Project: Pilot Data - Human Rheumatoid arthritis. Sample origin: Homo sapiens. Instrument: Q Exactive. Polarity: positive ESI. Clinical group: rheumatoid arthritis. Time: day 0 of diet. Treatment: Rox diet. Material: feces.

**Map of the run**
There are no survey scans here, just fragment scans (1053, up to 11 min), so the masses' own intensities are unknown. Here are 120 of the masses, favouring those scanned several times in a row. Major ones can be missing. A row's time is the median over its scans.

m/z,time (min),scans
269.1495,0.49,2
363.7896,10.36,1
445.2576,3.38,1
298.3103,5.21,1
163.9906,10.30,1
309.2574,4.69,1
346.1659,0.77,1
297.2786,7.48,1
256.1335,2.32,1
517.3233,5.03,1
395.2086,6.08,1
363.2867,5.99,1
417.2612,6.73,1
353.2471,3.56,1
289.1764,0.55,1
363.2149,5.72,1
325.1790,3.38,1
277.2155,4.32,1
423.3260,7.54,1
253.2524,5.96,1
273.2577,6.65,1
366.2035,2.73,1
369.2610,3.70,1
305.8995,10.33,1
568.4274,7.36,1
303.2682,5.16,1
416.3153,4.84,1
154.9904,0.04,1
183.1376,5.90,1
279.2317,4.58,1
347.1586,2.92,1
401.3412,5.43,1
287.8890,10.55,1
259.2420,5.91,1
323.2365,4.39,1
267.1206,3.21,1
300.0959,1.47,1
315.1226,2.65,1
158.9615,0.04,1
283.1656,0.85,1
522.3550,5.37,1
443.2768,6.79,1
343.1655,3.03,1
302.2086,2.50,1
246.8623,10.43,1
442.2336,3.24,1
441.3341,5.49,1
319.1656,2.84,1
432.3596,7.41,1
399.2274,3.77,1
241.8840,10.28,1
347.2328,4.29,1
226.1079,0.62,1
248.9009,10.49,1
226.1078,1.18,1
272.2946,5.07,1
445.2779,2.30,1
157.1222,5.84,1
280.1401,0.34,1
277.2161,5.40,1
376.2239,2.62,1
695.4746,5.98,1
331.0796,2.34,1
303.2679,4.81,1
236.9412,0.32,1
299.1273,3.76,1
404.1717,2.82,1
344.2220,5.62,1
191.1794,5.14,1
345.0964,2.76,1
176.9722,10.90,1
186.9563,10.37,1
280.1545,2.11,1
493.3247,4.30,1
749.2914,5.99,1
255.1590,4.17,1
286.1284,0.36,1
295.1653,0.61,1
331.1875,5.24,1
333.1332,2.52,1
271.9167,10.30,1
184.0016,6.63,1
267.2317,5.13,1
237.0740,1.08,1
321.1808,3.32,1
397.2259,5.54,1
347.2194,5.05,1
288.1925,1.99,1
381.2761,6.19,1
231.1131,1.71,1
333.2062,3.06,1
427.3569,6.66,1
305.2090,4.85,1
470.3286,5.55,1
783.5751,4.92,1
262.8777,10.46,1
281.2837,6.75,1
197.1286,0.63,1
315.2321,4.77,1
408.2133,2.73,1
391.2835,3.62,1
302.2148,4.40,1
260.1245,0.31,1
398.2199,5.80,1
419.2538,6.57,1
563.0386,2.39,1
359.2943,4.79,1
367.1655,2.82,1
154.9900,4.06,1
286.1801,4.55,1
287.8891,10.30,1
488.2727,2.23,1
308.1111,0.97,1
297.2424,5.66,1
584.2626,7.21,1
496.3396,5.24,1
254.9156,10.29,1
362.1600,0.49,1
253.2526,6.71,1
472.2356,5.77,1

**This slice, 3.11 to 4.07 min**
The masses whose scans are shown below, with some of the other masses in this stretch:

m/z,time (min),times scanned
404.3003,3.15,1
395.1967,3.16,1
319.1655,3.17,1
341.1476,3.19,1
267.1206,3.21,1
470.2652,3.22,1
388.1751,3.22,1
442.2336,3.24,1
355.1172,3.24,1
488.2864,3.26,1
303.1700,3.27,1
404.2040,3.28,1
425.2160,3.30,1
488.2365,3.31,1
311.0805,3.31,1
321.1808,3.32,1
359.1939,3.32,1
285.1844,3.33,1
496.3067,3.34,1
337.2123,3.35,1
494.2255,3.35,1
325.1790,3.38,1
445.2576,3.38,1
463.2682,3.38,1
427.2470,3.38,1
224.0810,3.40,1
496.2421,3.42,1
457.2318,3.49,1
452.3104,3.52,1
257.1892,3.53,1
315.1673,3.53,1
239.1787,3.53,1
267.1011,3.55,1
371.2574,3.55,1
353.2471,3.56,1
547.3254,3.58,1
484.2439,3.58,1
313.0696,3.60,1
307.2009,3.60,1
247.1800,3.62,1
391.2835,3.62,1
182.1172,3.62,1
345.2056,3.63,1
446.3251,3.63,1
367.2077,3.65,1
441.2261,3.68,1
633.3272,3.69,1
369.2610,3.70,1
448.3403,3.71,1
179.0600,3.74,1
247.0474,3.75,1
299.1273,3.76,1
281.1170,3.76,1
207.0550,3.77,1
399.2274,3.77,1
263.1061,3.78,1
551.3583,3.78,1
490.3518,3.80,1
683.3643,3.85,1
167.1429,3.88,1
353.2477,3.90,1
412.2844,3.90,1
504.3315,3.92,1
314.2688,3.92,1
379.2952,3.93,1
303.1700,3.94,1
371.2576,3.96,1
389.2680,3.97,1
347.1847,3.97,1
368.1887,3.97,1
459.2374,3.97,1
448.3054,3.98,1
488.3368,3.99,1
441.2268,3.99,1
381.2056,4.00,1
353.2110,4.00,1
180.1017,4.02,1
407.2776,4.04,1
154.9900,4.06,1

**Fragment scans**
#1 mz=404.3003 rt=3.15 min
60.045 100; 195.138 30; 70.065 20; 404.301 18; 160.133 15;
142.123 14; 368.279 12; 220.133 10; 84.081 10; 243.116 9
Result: Neutral losses: 2 H2O to 368.279. Candidate ion formulas, none certain: C21H42NO6+ 0.85. If C21H42NO6+: peaks explained: 368.279 C21H38NO4+, 220.133 C13H18NO2+, 195.138 C12H19O2+, 160.133 C8H18NO2+. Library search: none.

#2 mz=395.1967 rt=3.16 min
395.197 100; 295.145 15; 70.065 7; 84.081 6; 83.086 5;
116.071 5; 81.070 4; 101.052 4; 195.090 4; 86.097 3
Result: Candidate ion formulas, none certain: C23H27N2O4+ 0.76. If right, neutral C23H26N2O4, [M+H]+. If C23H27N2O4+: fragments: 295.145 C18H19N2O2+, 116.071 C5H10NO2+, 86.097 C5H12N+, 84.081 C5H10N+, 83.086 C6H11+, 81.070 C6H9+, 70.065 C4H8N+. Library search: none.

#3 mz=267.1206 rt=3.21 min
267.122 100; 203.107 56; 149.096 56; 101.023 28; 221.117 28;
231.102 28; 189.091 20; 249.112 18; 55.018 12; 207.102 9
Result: Ion formula probably C14H19O5+. (p = 0.79).
Fragment ions:
- 55.018 = C3H3O+
- 101.023 = C4H5O3+
- 149.096 = C10H13O+
- 189.091 = C12H13O2+ (C2H6O3 lost)
- 203.107 = C13H15O2+ (CH2O2 + H2O lost)
- 207.102 = C12H15O3+ (C2H4O2 lost)
- 221.117 = C13H17O3+ (CH2O2 lost)
- 231.102 = C14H15O3+ (2 H2O lost)
- 249.112 = C14H17O4+ (H2O lost)
- 267.122 = C14H19O5+ (precursor)

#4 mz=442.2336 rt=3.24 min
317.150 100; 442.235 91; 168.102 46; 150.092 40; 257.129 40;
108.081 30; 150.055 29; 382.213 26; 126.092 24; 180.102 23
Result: Ion formula probably C24H32N3O5+. (p = 0.83).
Fragment ions:
- 108.081 = C7H10N+
- 126.092 = C7H12NO+
- 150.055 = C8H8NO2+
- 150.092 = C9H12NO+
- 168.102 = C9H14NO2+
- 180.102 = C10H14NO2+
- 257.129 = C15H17N2O2+
- 317.150 = C17H21N2O4+
- 382.213 = C22H28N3O3+ (C2H4O2 lost)
- 442.235 = C24H32N3O5+ (precursor)

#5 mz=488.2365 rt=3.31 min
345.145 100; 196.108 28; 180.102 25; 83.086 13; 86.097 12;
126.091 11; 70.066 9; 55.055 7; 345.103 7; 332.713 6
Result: Ion formula probably C25H34N3O7+. (p = 0.63).
Fragment ions:
- 55.055 = C4H7+
- 70.066 = C4H8N+
- 83.086 = C6H11+
- 86.097 = C5H12N+
- 126.091 = C7H12NO+
- 180.102 = C10H14NO2+
- 196.108 = C9H14N3O2+
- 345.145 = C18H21N2O5+

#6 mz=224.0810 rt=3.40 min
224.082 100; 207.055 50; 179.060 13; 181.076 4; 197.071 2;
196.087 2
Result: [M+H]+ of C13H9N3O, probably phenazine-1-carboxamide, NC(=O)c1cccc2nc3ccccc3nc12. (p = 0.85). Class: Diazanaphthalenes.
Fragment ions:
- 179.060 = C12H7N2+ (CH3NO lost)
- 181.076 = C12H9N2+ (HNCO lost)
- 197.071 = C12H9N2O+ (HCN lost)
- 207.055 = C13H7N2O+ (NH3 lost)
- 224.082 = C13H10N3O+ (precursor)
Chance of each structure for C13H9N3O [M+H]+:
- phenazine-1-carboxamide, NC(=O)c1cccc2nc3ccccc3nc12: 0.85
- other: 0.15

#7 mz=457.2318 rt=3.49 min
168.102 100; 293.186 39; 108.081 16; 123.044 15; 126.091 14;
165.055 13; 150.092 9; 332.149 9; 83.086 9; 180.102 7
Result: Low-mass fragments fit 150.092 C9H12NO+, 126.091 C7H12NO+, 123.044 C7H7O2+, 108.081 C7H10N+, 83.086 C6H11+. No confident formula. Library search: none.

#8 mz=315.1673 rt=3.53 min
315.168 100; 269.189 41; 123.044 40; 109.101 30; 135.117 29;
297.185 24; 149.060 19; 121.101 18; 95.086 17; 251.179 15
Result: Ion formula probably C16H24N2NaO3+. This scan alone may not settle the call. (p = 0.74).
Fragment ions:
- 95.086 = C7H11+
- 109.101 = C8H13+
- 121.101 = C9H13+
- 123.044 = C7H7O2+
- 135.117 = C10H15+
- 149.060 = C9H9O2+
- 315.168 = C16H24N2NaO3+ (precursor)

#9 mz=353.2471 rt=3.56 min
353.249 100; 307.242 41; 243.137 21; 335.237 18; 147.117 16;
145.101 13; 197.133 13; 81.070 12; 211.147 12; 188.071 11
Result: Neutral losses: H2O to 335.237, CH2O2 to 307.242. Low-mass fragments fit 147.117 C11H15+, 145.101 C11H13+, 81.070 C6H9+. No confident formula. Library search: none.

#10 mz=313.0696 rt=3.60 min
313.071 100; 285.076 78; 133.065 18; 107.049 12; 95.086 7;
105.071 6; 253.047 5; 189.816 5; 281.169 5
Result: Neutral losses: CO to 285.076. Low-mass fragments fit 107.049 C7H7O+, 95.086 C7H11+. Candidate ion formulas, none certain: C9H17N2O8S+ 0.31; C17H13O6+ 0.22; C11H14N4O5P+ 0.11. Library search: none.

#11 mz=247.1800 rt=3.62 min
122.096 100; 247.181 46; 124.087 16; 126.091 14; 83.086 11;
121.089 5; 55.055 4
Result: Ion formula C15H23N2O+; adduct and structure open. (p = 0.98).
Fragment ions:
- 55.055 = C4H7+
- 83.086 = C6H11+
- 122.096 = C8H12N+
- 126.091 = C7H12NO+
- 247.181 = C15H23N2O+ (precursor)

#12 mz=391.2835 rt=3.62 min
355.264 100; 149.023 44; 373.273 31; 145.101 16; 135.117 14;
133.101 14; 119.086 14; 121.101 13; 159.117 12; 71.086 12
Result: Ion formula C24H39O4+; adduct and structure open. (p = 1.00). Class: Steroids and steroid derivatives.
Fragment ions:
- 71.086 = C5H11+
- 119.086 = C9H11+
- 121.101 = C9H13+
- 133.101 = C10H13+
- 135.117 = C10H15+
- 145.101 = C11H13+
- 149.023 = C8H5O3+
- 159.117 = C12H15+
- 355.264 = C24H35O2+ (2 H2O lost)
- 373.273 = C24H37O3+ (H2O lost)

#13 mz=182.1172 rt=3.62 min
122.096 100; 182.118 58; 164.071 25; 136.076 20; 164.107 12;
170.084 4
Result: Ion formula C10H16NO2+; adduct and structure open. (p = 1.00).
Fragment ions:
- 122.096 = C8H12N+ (C2H4O2 lost)
- 136.076 = C8H10NO+ (C2H6O lost)
- 164.107 = C10H14NO+ (H2O lost)
- 182.118 = C10H16NO2+ (precursor)

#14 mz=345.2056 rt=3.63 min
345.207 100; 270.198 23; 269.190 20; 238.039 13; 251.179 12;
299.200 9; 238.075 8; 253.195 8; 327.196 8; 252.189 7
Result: Ion formula C21H29O4+; adduct and structure open. (p = 0.99).
Fragment ions:
- 251.179 = C19H23+ (C2H6O4 lost)
- 253.195 = C19H25+ (C2H4O4 lost)
- 269.190 = C19H25O+ (C2H4O3 lost)
- 270.198 = C19H26O+•
- 299.200 = C20H27O2+ (CH2O2 lost)
- 327.196 = C21H27O3+ (H2O lost)
- 345.207 = C21H29O4+ (precursor)
Chance of each structure for C21H32O6 [M+H-2H2O]+:
- CC12CCC(O)CC1CCC1C2C(=O)CC2(C)C1CCC2(O)C(O)C(=O)O: 0.10
- other: 0.90

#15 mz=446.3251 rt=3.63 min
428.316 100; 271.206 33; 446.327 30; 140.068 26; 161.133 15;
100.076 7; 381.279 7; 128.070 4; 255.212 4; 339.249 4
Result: Precursor ion composition C27H44NO4+; no structure assigned.
Fragment ions:
- 100.076 = C5H10NO+
- 128.070 = C6H10NO2+
- 161.133 = C12H17+
- 271.206 = C19H27O+
- 381.279 = C26H37O2+
- 428.316 = C27H42NO3+ (H2O lost)
- 446.327 = C27H44NO4+ (precursor)

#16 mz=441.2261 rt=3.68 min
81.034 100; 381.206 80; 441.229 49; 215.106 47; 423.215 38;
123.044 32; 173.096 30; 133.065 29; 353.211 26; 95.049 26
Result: Ion formula C26H33O6+; adduct and structure open. (p = 0.97).
Fragment ions:
- 81.034 = C5H5O+
- 95.049 = C6H7O+
- 123.044 = C7H7O2+
- 133.065 = C9H9O+
- 173.096 = C12H13O+
- 215.106 = C14H15O2+
- 353.211 = C23H29O3+ (C3H4O3 lost)
- 381.206 = C24H29O4+ (C2H4O2 lost)
- 423.215 = C26H31O5+ (H2O lost)
- 441.229 = C26H33O6+ (precursor)

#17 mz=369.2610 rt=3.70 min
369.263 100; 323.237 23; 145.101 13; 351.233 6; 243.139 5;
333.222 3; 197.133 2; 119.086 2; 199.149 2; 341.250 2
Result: Low-mass fragments fit 145.101 C11H13+, 119.086 C9H11+. No confident formula. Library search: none.

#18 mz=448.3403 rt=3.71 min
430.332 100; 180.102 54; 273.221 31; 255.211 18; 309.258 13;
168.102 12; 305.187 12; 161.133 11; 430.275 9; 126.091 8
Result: Ion formula C27H46NO4+; adduct and structure open. (p = 0.99). Class: Steroids and steroid derivatives.
Fragment ions:
- 126.091 = C7H12NO+
- 161.133 = C12H17+
- 168.102 = C9H14NO2+
- 180.102 = C10H14NO2+
- 255.211 = C19H27+
- 273.221 = C19H29O+
- 430.332 = C27H44NO3+ (H2O lost)

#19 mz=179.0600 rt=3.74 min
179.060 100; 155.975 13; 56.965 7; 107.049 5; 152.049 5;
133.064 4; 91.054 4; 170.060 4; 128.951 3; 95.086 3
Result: Ion formula probably C12H7N2+. Possibly formed in the source.

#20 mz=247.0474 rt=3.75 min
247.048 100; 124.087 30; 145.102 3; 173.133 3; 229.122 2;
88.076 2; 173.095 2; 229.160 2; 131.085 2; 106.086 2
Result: Low-mass fragments fit 88.076 C4H10NO+. No confident formula. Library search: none.

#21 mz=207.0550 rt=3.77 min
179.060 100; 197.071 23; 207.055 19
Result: Ion formula C13H7N2O+; adduct and structure open. (p = 0.92).
Fragment ions:
- 179.060 = C12H7N2+ (CO lost)
- 207.055 = C13H7N2O+ (precursor)

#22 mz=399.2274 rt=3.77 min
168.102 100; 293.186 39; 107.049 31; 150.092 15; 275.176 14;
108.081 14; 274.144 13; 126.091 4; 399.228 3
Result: Ion C23H31N2O4+, likely [M+H]+ of C23H30N2O4; structure open. (p = 0.85).
Fragment ions:
- 107.049 = C7H7O+
- 108.081 = C7H10N+
- 126.091 = C7H12NO+
- 150.092 = C9H12NO+
- 168.102 = C9H14NO2+
- 274.144 = C16H20NO3+
- 275.176 = C16H23N2O2+
- 293.186 = C16H25N2O3+
- 399.228 = C23H31N2O4+ (precursor)

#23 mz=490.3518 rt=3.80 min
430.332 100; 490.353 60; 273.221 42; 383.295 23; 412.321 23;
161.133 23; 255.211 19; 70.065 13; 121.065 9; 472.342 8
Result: Ion formula C29H48NO5+; adduct and structure open. (p = 0.99). Class: Steroids and steroid derivatives.
Fragment ions:
- 70.065 = C4H8N+
- 121.065 = C8H9O+
- 161.133 = C12H17+
- 255.211 = C19H27+
- 273.221 = C19H29O+
- 383.295 = C26H39O2+
- 412.321 = C27H42NO2+ (C2H6O3 lost)
- 430.332 = C27H44NO3+ (C2H4O2 lost)
- 472.342 = C29H46NO4+ (H2O lost)
- 490.353 = C29H48NO5+ (precursor)

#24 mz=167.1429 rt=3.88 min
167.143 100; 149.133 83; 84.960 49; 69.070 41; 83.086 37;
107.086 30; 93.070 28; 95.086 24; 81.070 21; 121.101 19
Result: Ion formula C11H19O+; adduct and structure open. (p = 1.00).
Fragment ions:
- 69.070 = C5H9+ (C6H10O lost)
- 81.070 = C6H9+ (C5H10O lost)
- 83.086 = C6H11+ (C5H8O lost)
- 93.070 = C7H9+ (C4H10O lost)
- 95.086 = C7H11+ (C4H8O lost)
- 107.086 = C8H11+ (C3H8O lost)
- 121.101 = C9H13+ (C2H6O lost)
- 149.133 = C11H17+ (H2O lost)
- 167.143 = C11H19O+ (precursor)

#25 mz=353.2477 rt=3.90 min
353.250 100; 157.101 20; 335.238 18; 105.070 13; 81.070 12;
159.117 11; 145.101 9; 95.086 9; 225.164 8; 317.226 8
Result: Ion formula C24H33O2+; adduct and structure open. (p = 0.99). Class: Steroids and steroid derivatives.
Fragment ions:
- 81.070 = C6H9+
- 95.086 = C7H11+
- 105.070 = C8H9+
- 145.101 = C11H13+
- 157.101 = C12H13+
- 159.117 = C12H15+
- 225.164 = C17H21+
- 317.226 = C24H29+ (2 H2O lost)
- 335.238 = C24H31O+ (H2O lost)
- 353.250 = C24H33O2+ (precursor)

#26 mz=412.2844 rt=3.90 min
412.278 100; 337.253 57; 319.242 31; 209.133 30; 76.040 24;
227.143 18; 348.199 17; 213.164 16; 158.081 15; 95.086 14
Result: Level 3: related to the [M+H-2H2O]+ ion of glycodeoxycholic acid, CC(CCC(=O)NCC(=O)O)C1CCC2C3CCC4CC(O)CCC4(C)C3CC(O)C12C, with -H2 (-2.0157 Da). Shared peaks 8, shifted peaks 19. Ion formula C26H38NO3+. Treat the relationship as a lead only.
Fragment ions:
- 76.040 = C2H6NO2+
- 95.086 = C7H11+
- 158.081 = C7H12NO3+
- 209.133 = C16H17+
- 213.164 = C16H21+
- 227.143 = C16H19O+
- 319.242 = C24H31+ (C2H7NO3 lost)
- 337.253 = C24H33O+ (C2H5NO2 lost)

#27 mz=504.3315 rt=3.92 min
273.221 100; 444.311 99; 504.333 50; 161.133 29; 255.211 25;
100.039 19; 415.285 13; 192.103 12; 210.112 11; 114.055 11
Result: Ion formula C29H46NO6+; adduct and structure open. (p = 1.00). Class: Steroids and steroid derivatives.
Fragment ions:
- 100.039 = C4H6NO2+
- 114.055 = C5H8NO2+
- 161.133 = C12H17+
- 192.103 = C11H14NO2+
- 210.112 = C11H16NO3+
- 255.211 = C19H27+
- 273.221 = C19H29O+
- 415.285 = C26H39O4+ (C3H7NO2 lost)
- 444.311 = C27H42NO4+ (C2H4O2 lost)
- 504.333 = C29H46NO6+ (precursor)

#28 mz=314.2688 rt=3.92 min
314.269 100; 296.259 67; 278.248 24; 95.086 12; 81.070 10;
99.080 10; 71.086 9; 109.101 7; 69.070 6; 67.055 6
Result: Ion formula C18H36NO3+; adduct and structure open. (p = 0.99).
Fragment ions:
- 67.055 = C5H7+
- 69.070 = C5H9+
- 71.086 = C5H11+
- 81.070 = C6H9+
- 95.086 = C7H11+
- 99.080 = C6H11O+
- 109.101 = C8H13+
- 278.248 = C18H32NO+ (2 H2O lost)
- 296.259 = C18H34NO2+ (H2O lost)
- 314.269 = C18H36NO3+ (precursor)

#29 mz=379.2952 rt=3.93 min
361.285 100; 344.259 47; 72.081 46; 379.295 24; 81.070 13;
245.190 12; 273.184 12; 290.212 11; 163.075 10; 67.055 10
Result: Ion C22H39N2O3+, likely [M+H]+ of C22H38N2O3; structure open. (p = 0.88).
Fragment ions:
- 67.055 = C5H7+
- 72.081 = C4H10N+
- 81.070 = C6H9+
- 163.075 = C10H11O2+
- 245.190 = C17H25O+
- 290.212 = C18H28NO2+ (C4H11NO lost)
- 344.259 = C22H34NO2+ (H2O + NH3 lost)
- 361.285 = C22H37N2O2+ (H2O lost)
- 379.295 = C22H39N2O3+ (precursor)

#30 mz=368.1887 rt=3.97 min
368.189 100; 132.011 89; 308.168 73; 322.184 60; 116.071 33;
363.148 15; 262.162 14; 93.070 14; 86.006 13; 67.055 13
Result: Ion C19H30NO4S+, likely [M+H]+ of C19H29NO4S; structure open. (p = 0.91).
Fragment ions:
- 67.055 = C5H7+
- 86.006 = C3H4NS+
- 93.070 = C7H9+
- 116.071 = C5H10NO2+
- 132.011 = C4H6NO2S+
- 262.162 = C16H24NS+
- 308.168 = C17H26NO2S+ (C2H4O2 lost)
- 322.184 = C18H28NO2S+ (CH2O2 lost)
- 368.189 = C19H30NO4S+ (precursor)

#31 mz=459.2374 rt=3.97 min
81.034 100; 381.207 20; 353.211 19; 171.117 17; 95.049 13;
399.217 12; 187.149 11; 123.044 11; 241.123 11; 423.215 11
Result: Ion formula C26H35O7+; adduct and structure open. (p = 1.00).
Fragment ions:
- 81.034 = C5H5O+
- 95.049 = C6H7O+
- 123.044 = C7H7O2+
- 171.117 = C13H15+
- 187.149 = C14H19+
- 241.123 = C16H17O2+
- 353.211 = C23H29O3+
- 381.207 = C24H29O4+ (C2H6O3 lost)
- 399.217 = C24H31O5+ (C2H4O2 lost)

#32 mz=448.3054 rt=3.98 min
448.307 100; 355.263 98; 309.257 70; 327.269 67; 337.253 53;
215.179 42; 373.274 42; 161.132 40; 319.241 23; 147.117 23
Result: Ion formula C26H42NO5+; adduct and structure open. (p = 1.00). Class: Steroids and steroid derivatives.
Fragment ions:
- 147.117 = C11H15+
- 161.132 = C12H17+
- 215.179 = C16H23+
- 309.257 = C23H33+
- 319.241 = C24H31+
- 327.269 = C23H35O+
- 337.253 = C24H33O+
- 355.263 = C24H35O2+ (C2H7NO3 lost)
- 373.274 = C24H37O3+ (C2H5NO2 lost)
- 448.307 = C26H42NO5+ (precursor)

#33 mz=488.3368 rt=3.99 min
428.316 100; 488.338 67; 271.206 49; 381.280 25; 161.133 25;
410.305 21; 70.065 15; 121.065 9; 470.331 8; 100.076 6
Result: Ion formula C29H46NO5+; adduct and structure open. (p = 1.00). Class: Steroids and steroid derivatives.
Fragment ions:
- 70.065 = C4H8N+
- 100.076 = C5H10NO+
- 121.065 = C8H9O+
- 161.133 = C12H17+
- 271.206 = C19H27O+
- 381.280 = C26H37O2+
- 410.305 = C27H40NO2+ (C2H6O3 lost)
- 428.316 = C27H42NO3+ (C2H4O2 lost)
- 488.338 = C29H46NO5+ (precursor)

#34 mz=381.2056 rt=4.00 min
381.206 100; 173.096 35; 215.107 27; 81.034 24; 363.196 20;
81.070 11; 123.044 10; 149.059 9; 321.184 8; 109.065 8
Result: Ion formula C24H29O4+; adduct and structure open. (p = 0.99).
Fragment ions:
- 81.034 = C5H5O+
- 81.070 = C6H9+
- 109.065 = C7H9O+
- 123.044 = C7H7O2+
- 149.059 = C9H9O2+
- 173.096 = C12H13O+
- 215.107 = C14H15O2+
- 363.196 = C24H27O3+ (H2O lost)
- 381.206 = C24H29O4+ (precursor)

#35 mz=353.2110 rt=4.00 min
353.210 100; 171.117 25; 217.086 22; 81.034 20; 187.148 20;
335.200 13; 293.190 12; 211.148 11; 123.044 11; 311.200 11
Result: Ion formula probably C23H29O3+. (p = 0.70).
Fragment ions:
- 81.034 = C5H5O+
- 123.044 = C7H7O2+
- 171.117 = C13H15+
- 187.148 = C14H19+
- 211.148 = C16H19+
- 217.086 = C13H13O3+
- 293.190 = C21H25O+ (C2H4O2 lost)
- 335.200 = C23H27O2+ (H2O lost)
- 353.210 = C23H29O3+ (precursor)

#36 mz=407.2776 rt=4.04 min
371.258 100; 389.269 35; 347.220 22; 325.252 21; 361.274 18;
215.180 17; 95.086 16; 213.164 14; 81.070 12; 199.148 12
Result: Ion C24H39O5+, likely [M+H]+ of C24H38O5; structure open. (p = 0.79). Class: Steroids and steroid derivatives.
Fragment ions:
- 81.070 = C6H9+
- 95.086 = C7H11+
- 199.148 = C15H19+
- 213.164 = C16H21+
- 215.180 = C16H23+
- 325.252 = C23H33O+
- 361.274 = C23H37O3+ (CH2O2 lost)
- 371.258 = C24H35O3+ (2 H2O lost)
- 389.269 = C24H37O4+ (H2O lost)

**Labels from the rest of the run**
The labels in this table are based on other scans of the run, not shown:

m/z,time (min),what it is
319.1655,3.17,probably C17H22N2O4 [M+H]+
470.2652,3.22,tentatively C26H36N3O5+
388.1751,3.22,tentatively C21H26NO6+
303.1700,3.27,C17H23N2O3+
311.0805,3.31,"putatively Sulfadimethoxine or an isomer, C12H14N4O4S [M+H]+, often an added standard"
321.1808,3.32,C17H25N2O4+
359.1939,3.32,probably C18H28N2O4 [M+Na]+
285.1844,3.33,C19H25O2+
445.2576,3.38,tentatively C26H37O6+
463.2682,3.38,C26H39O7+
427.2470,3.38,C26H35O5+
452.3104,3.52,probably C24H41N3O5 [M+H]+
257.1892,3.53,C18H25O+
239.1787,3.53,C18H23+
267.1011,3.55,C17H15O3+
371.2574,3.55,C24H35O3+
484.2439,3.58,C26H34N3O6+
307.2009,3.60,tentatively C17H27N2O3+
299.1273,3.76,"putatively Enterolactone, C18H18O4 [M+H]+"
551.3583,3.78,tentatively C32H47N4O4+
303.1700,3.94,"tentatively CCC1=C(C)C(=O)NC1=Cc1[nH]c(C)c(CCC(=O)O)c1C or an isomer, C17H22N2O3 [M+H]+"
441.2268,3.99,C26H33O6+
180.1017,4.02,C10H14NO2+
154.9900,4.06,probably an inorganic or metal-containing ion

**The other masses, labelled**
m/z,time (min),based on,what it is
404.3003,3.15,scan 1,unassigned
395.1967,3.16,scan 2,unassigned
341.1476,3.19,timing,probably [M+Na]+ of the molecule that gives 319.1655 (C17H22N2O4)
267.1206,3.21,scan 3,tentatively C14H19O5+
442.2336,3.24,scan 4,tentatively C24H32N3O5+
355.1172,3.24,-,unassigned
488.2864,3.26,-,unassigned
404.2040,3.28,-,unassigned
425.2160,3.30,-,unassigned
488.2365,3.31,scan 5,tentatively C25H34N3O7+
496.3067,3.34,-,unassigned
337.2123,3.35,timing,probably [M+H]+ of the molecule that gives 359.1939 (C18H28N2O4)
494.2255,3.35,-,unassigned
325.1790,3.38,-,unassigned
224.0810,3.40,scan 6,"likely phenazine-1-carboxamide, C13H9N3O [M+H]+"
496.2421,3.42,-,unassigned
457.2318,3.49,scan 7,unassigned
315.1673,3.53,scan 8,tentatively C16H24N2NaO3+
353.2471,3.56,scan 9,unassigned
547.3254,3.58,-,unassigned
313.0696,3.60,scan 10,unassigned
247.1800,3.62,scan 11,C15H23N2O+
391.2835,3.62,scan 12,C24H39O4+
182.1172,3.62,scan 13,C10H16NO2+
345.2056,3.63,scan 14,C21H29O4+
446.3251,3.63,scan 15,C27H44NO4+
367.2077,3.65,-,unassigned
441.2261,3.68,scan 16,C26H33O6+
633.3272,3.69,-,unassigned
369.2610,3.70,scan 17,unassigned
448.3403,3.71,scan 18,C27H46NO4+
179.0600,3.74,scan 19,tentatively C12H7N2+
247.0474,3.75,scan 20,unassigned
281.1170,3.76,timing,probably [M+H-H2O]+ of the molecule that gives 299.1273 (putatively Enterolactone)
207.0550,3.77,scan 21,C13H7N2O+
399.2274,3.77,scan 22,probably C23H30N2O4 [M+H]+
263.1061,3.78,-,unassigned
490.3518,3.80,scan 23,C29H48NO5+
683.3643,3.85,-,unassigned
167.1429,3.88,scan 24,C11H19O+
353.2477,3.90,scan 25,C24H33O2+
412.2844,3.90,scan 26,C26H38NO3+
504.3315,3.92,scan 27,C29H46NO6+
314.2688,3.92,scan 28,C18H36NO3+
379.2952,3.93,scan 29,probably C22H38N2O3 [M+H]+
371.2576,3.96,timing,probably [M+H-2H2O]+ of the molecule that gives 407.2776 (C24H38O5)
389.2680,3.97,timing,probably [M+H-H2O]+ of the molecule that gives 407.2776 (C24H38O5)
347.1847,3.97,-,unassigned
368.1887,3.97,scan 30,probably C19H29NO4S [M+H]+
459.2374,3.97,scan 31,C26H35O7+
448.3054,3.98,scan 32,C26H42NO5+
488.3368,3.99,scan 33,C29H46NO5+
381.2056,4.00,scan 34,C24H29O4+
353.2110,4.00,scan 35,tentatively C23H29O3+
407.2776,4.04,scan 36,probably C24H38O5 [M+H]+

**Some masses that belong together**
- At 3.17 min, 2 masses probably come from one molecule, C17H22N2O4: 319.1655 [M+H]+ and 341.1476 [M+Na]+.
- At 3.32 min, 2 masses probably come from one molecule, C18H28N2O4: 359.1939 [M+Na]+ and 337.2123 [M+H]+.
- At 3.76 min, 2 masses probably come from one molecule, putatively Enterolactone (C18H18O4): 299.1273 [M+H]+ and 281.1170 [M+H-H2O]+.
- At 4.04 min, 3 masses probably come from one molecule, C24H38O5: 407.2776 [M+H]+, 389.2680 [M+H-H2O]+ and 371.2576 [M+H-2H2O]+.